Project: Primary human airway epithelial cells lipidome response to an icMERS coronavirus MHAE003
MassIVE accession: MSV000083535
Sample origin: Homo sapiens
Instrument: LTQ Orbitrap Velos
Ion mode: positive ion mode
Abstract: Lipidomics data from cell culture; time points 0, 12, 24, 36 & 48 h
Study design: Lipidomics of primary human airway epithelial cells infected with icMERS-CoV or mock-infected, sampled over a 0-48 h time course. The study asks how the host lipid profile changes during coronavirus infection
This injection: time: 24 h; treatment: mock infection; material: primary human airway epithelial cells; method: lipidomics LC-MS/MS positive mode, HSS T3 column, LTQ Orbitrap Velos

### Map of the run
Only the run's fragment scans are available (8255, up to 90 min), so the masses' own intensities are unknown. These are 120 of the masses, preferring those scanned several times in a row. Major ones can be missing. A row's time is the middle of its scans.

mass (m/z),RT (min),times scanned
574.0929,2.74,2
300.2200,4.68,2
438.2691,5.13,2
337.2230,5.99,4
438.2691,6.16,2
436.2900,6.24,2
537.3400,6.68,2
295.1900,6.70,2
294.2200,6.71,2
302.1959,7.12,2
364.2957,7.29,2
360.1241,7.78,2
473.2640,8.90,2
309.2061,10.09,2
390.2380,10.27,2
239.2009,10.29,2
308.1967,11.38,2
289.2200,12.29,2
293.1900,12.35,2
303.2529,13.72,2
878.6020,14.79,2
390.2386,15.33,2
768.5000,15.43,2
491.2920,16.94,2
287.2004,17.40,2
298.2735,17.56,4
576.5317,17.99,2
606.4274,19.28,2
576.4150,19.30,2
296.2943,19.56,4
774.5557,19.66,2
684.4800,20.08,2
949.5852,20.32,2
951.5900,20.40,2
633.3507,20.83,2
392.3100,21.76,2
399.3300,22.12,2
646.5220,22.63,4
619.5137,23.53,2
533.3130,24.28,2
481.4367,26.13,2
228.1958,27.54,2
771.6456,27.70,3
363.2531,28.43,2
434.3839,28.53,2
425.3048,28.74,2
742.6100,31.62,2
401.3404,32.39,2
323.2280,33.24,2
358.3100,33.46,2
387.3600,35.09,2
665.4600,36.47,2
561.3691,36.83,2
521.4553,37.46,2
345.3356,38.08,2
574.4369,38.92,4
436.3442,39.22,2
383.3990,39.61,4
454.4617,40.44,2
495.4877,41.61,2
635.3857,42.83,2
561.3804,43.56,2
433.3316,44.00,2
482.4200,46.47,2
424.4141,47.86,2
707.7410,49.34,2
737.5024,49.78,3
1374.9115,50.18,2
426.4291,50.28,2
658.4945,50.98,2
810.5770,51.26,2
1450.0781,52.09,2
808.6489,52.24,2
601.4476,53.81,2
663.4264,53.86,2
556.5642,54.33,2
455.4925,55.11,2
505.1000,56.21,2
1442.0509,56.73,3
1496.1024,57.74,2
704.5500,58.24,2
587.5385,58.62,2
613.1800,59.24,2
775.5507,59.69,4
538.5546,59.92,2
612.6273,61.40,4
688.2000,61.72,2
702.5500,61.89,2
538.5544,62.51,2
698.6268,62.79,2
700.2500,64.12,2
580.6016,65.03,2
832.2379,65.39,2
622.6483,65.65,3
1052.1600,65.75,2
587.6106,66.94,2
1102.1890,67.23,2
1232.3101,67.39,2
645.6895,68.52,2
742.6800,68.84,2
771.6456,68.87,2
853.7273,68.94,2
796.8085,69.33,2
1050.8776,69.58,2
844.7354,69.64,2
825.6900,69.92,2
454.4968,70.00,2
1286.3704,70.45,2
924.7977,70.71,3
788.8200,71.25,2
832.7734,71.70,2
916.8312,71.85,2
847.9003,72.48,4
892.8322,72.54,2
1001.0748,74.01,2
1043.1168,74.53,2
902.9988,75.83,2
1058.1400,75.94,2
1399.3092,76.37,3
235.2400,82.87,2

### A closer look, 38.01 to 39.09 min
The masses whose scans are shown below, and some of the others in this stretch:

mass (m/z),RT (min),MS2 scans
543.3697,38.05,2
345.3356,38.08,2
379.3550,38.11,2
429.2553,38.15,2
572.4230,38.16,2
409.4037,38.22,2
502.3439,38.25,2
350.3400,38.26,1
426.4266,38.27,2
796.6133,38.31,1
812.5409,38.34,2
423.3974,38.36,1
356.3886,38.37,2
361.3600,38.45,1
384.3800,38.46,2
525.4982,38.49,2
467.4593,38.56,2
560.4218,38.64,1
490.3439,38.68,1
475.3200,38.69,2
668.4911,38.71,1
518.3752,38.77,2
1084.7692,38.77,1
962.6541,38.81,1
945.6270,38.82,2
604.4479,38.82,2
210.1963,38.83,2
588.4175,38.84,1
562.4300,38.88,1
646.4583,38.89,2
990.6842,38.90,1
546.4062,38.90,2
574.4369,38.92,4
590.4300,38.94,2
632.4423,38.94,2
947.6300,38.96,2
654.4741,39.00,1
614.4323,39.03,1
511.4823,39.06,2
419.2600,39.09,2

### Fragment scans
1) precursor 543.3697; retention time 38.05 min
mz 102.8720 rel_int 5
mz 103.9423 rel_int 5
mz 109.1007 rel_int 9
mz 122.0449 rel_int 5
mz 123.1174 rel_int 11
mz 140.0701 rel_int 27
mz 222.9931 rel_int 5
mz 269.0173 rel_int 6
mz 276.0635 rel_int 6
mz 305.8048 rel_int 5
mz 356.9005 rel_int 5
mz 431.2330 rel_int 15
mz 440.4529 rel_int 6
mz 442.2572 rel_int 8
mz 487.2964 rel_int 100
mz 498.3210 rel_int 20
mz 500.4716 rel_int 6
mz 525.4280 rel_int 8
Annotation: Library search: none. No confident formula. Small ions: 123.1174 C9H15+, 109.1007 C8H13+.

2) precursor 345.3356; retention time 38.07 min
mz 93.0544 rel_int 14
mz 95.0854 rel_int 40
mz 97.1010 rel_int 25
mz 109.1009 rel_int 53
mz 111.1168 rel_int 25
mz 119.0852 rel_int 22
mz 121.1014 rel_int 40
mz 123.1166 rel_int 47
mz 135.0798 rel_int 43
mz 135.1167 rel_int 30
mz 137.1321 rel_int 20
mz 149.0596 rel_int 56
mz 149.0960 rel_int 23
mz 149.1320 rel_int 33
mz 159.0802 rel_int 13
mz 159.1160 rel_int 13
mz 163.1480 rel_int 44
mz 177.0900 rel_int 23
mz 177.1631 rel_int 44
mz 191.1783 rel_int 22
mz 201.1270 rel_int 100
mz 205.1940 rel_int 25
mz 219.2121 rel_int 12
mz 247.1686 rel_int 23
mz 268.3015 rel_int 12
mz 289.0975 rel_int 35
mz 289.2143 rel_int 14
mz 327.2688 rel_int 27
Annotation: Tentative composition C21H45O3+. This scan alone may not settle the call.

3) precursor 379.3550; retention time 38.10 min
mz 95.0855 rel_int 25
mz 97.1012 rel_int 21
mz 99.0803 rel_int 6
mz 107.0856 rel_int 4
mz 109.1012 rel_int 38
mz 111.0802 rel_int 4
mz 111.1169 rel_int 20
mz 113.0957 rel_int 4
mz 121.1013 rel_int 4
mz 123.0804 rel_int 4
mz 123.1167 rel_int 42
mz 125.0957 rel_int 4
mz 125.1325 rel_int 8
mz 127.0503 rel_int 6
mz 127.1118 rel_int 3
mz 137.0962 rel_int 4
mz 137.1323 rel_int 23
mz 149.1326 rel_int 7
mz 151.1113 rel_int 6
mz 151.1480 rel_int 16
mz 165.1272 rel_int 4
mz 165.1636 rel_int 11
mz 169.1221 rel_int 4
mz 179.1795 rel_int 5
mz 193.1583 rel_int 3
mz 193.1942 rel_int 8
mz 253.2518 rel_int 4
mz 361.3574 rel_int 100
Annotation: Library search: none. No confident formula. Small ions: 165.1636 C12H21+, 151.1480 C11H19+, 149.1326 C11H17+, 137.1323 C10H17+, 125.1325 C9H17+, 123.1167 C9H15+, 111.1169 C8H15+, 109.1012 C8H13+, 97.1012 C7H13+, 95.0855 C7H11+.

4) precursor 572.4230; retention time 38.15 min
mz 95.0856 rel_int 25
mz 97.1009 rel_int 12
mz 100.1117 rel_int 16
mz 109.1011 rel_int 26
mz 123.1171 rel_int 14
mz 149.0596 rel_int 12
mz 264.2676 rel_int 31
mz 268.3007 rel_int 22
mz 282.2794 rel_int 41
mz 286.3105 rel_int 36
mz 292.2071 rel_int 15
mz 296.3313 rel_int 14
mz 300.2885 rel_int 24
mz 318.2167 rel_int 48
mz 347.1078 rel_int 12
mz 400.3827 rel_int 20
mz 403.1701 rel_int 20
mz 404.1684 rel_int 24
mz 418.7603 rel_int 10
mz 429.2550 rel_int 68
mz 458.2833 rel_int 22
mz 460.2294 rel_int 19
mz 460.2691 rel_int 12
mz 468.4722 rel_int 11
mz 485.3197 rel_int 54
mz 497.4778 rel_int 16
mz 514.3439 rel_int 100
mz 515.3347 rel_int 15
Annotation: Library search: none. No confident formula. Small ions: 123.1171 C9H15+, 109.1011 C8H13+, 100.1117 C6H14N+, 97.1009 C7H13+, 95.0856 C7H11+.

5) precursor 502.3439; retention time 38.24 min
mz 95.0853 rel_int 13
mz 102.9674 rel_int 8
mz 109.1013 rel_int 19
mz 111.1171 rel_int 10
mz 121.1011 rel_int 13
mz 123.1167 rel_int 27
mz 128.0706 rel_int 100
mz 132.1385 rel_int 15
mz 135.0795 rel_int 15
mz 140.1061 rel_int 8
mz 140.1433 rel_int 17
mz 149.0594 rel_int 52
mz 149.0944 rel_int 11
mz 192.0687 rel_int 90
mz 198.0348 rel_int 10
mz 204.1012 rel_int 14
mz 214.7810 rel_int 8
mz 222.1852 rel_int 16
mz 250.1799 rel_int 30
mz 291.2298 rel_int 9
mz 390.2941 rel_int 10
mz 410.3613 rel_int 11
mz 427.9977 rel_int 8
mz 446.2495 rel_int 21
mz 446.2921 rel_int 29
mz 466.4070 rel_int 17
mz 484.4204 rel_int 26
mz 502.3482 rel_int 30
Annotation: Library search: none. No confident formula. Small ions: 140.1433 C9H18N+, 132.1385 C7H18NO+, 123.1167 C9H15+, 121.1011 C9H13+, 111.1171 C8H15+, 109.1013 C8H13+, 95.0853 C7H11+.

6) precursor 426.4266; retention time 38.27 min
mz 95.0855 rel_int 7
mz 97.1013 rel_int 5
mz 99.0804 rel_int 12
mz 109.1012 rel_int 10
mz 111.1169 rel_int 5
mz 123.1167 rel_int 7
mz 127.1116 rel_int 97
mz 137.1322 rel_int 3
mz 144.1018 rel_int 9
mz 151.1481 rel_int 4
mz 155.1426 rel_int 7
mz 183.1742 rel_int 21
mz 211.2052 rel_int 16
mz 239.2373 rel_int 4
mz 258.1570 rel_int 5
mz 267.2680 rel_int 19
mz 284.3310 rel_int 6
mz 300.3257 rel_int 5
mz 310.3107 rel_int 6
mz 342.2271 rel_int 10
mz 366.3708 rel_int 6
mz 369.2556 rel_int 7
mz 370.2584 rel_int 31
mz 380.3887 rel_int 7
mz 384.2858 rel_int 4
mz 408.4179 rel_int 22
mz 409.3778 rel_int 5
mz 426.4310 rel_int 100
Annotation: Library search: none. No confident formula. Neutral losses: H2O to 408.4179. Small ions: 123.1167 C9H15+, 111.1169 C8H15+, 109.1012 C8H13+, 97.1013 C7H13+, 95.0855 C7H11+.

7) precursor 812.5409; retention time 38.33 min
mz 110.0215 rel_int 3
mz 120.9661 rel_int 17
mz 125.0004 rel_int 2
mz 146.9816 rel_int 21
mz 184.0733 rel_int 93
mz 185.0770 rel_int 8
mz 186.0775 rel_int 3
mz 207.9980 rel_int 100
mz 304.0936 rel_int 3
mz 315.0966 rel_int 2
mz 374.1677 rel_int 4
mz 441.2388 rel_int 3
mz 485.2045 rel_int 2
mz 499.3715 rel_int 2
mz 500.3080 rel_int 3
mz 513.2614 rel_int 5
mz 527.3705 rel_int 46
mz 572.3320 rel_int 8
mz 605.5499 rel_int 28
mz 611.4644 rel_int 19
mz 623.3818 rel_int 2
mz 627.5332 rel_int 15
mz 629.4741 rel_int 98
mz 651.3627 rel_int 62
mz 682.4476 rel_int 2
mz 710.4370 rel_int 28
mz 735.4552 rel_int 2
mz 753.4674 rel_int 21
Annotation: Tentatively the lipid PS 38:4 (C44H78NO10P, [M+H]+). (p = 0.50).
Assigned peaks: 184.0733: C5H15NO4P+; 513.2614: C26H42O8P+; 572.3320: C29H51NO8P+; 605.5499: C39H73O4+; 627.5332: C41H71O4+; 710.4370: C38H65NO9P+; 753.4674: C41H70O10P+ loss of C3H9N

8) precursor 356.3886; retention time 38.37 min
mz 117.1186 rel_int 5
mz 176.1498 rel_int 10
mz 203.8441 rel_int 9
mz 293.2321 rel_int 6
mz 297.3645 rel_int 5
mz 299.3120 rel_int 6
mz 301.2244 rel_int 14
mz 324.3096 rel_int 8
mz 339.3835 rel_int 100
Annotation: Tentative composition C23H50NO+. This scan alone may not settle the call.

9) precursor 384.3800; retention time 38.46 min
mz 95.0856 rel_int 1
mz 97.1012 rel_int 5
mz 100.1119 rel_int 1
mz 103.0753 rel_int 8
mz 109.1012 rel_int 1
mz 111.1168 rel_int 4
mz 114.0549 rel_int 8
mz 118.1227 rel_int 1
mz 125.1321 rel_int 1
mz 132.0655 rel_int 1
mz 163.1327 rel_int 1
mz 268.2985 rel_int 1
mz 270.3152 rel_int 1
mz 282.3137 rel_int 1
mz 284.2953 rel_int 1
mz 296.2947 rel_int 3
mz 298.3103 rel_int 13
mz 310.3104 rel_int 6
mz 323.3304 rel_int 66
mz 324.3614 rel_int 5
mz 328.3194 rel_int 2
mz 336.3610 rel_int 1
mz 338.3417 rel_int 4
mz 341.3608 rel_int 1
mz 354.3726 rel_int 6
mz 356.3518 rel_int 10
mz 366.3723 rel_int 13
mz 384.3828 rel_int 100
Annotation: Likely formula C24H49NO2 ([M+H]+, ion C24H50NO2+). (p = 0.76).
Candidates for C24H49NO2 [M+H]+, with the chance of each: NAE 22:0, CCCCCCCCCCCCCCCCCCCCCC(=O)NCCO 0.29; other 0.71
Assigned peaks: 97.1012: C7H13+; 103.0753: C5H11O2+; 111.1168: C8H15+; 296.2947: C19H38NO+ loss of C5H12O; 298.3103: C19H40NO+ loss of C5H10O; 310.3104: C20H40NO+ loss of C4H10O; 323.3304: C22H43O+ loss of C2H7NO; 324.3614: C22H46N+ loss of C2H4O2; 338.3417: C22H44NO+ loss of C2H6O; 354.3726: C23H48NO+ loss of CH2O; 356.3518: C22H46NO2+ loss of C2H4; 366.3723: C24H48NO+ loss of H2O; 384.3828: C24H50NO2+ precursor

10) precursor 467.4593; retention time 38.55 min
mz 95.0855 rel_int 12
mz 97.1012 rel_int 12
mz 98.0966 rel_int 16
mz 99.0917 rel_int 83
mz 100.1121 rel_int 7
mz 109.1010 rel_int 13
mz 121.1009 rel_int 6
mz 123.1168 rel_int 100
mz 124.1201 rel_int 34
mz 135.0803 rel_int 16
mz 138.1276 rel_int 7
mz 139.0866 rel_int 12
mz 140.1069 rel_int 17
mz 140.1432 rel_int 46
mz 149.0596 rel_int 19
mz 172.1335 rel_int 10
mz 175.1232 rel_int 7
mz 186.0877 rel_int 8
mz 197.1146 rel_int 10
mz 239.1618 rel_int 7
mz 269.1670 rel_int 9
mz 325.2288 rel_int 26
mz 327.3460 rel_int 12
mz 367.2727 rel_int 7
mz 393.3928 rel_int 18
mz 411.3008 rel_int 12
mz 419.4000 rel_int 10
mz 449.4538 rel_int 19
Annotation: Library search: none. No confident formula. Small ions: 172.1335 C9H18NO2+, 140.1432 C9H18N+, 138.1276 C9H16N+, 123.1168 C9H15+, 121.1009 C9H13+, 109.1010 C8H13+, 100.1121 C6H14N+, 99.0917 C5H11N2+, 98.0966 C6H12N+, 97.1012 C7H13+, 95.0855 C7H11+.

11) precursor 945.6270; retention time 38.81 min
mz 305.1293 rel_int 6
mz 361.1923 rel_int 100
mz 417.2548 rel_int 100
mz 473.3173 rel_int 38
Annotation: Tentative composition C58H91O6P2+. (p = 0.65). Likely class: Benzene and substituted derivatives.
Candidates for C29H45O3P [2M+H]+, with the chance of each: bis(2,4-ditert-butylphenyl) methyl phosphite, COP(Oc1ccc(C(C)(C)C)cc1C(C)(C)C)Oc1ccc(C(C)(C)C)cc1C(C)(C)C 0.29; CC(C)(C)c1ccc(OP(C)(=O)Oc2ccc(C(C)(C)C)cc2C(C)(C)C)c(C(C)(C)C)c1 0.11; other 0.60

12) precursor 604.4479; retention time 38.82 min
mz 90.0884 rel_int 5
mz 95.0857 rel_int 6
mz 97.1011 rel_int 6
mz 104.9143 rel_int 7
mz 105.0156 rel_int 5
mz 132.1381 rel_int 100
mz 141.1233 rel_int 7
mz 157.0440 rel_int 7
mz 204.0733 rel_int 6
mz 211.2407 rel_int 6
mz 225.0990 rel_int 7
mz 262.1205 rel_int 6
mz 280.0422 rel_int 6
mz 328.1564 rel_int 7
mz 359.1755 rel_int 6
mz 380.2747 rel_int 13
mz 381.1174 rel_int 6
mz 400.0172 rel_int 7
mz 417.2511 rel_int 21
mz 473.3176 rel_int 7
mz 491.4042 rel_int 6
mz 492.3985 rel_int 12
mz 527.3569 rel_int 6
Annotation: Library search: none. No confident formula. Small ions: 132.1381 C7H18NO+, 97.1011 C7H13+, 95.0857 C7H11+.

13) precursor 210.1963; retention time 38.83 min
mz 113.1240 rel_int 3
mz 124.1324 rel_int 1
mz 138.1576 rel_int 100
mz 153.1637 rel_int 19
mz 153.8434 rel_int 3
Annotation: Composition C12H24N3+; not identified further. This scan alone may not settle the call. Much of the strong signal is not assigned to this ion.

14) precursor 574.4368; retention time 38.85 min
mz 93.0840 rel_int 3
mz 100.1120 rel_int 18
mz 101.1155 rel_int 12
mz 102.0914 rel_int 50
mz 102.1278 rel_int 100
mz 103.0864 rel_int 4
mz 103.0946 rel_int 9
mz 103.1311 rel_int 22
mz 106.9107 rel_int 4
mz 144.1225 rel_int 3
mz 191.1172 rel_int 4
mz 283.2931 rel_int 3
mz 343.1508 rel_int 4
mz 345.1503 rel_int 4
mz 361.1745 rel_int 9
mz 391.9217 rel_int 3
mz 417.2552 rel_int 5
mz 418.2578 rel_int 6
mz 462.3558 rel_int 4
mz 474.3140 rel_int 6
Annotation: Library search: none. No confident formula. Small ions: 102.1278 C6H16N+, 100.1120 C6H14N+.

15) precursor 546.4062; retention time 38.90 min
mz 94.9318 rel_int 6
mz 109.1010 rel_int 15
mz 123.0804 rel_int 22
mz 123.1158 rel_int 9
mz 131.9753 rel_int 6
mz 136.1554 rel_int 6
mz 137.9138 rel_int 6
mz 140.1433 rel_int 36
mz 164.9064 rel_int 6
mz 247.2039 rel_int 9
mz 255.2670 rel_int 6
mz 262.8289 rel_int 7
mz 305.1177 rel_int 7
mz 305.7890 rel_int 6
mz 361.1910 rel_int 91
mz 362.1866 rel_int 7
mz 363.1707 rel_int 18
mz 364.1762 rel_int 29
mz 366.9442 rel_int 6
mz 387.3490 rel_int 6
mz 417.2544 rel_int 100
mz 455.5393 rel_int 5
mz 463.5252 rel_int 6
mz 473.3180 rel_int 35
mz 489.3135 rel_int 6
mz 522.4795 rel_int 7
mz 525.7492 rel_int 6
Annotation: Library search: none. No confident formula. Small ions: 140.1433 C9H18N+, 109.1010 C8H13+.

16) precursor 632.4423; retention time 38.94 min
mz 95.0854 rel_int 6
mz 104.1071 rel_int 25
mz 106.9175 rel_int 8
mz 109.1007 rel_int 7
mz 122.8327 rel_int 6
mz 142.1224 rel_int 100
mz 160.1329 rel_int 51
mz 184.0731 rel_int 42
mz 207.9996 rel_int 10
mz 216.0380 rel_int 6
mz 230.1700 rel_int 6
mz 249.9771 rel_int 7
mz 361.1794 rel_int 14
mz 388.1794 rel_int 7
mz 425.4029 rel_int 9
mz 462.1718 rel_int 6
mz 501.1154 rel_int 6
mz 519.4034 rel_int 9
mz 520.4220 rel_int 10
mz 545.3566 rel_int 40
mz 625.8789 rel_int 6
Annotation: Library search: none. No confident formula. Small ions: 109.1007 C8H13+, 104.1071 C5H14NO+, 95.0854 C7H11+.

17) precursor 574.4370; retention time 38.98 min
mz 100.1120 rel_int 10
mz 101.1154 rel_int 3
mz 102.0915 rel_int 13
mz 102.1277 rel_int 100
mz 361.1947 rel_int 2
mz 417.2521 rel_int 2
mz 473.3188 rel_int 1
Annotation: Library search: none. Formula candidates: C35H61NO3P+, score 0.11. Small ions: 102.1277 C6H16N+, 100.1120 C6H14N+.

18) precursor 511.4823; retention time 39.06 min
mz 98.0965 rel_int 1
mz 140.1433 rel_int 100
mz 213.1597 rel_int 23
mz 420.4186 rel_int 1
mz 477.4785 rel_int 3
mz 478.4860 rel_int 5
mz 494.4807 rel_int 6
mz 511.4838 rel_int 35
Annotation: Tentative composition C31H63N2O3+. (p = 0.57).
Assigned peaks: 140.1433: C9H18N+; 213.1597: C11H21N2O2+; 511.4838: C31H63N2O3+ precursor

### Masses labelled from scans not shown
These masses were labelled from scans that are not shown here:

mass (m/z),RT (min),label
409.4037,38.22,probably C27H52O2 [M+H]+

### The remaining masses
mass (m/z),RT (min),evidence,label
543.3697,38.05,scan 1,unknown
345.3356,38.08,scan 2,tentatively C21H45O3+
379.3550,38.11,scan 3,unknown
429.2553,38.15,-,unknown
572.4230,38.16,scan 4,unknown
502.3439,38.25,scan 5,unknown
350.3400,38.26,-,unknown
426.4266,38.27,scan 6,unknown
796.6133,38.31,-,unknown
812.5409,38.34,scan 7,"tentatively PS 38:4, C44H78NO10P [M+H]+"
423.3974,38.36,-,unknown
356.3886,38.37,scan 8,tentatively C23H50NO+
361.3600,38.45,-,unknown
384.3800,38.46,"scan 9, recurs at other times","probably C24H49NO2 [M+H]+ (perhaps background, or a peak's tail)"
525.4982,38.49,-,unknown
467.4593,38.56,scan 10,unknown
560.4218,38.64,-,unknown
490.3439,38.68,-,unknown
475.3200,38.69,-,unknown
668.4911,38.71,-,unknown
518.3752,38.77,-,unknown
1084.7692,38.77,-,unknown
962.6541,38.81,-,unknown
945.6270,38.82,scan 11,tentatively C58H91O6P2+
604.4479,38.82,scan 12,unknown
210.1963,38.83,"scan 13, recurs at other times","probably C12H24N3+ (the spectrum may be mixed) (perhaps background, or a peak's tail)"
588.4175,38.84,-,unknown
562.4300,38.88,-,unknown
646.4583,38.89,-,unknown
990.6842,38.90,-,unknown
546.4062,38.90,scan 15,unknown
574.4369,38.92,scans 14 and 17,unknown
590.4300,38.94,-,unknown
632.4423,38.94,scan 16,unknown
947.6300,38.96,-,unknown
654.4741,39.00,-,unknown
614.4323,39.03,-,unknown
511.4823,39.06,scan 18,tentatively C31H63N2O3+
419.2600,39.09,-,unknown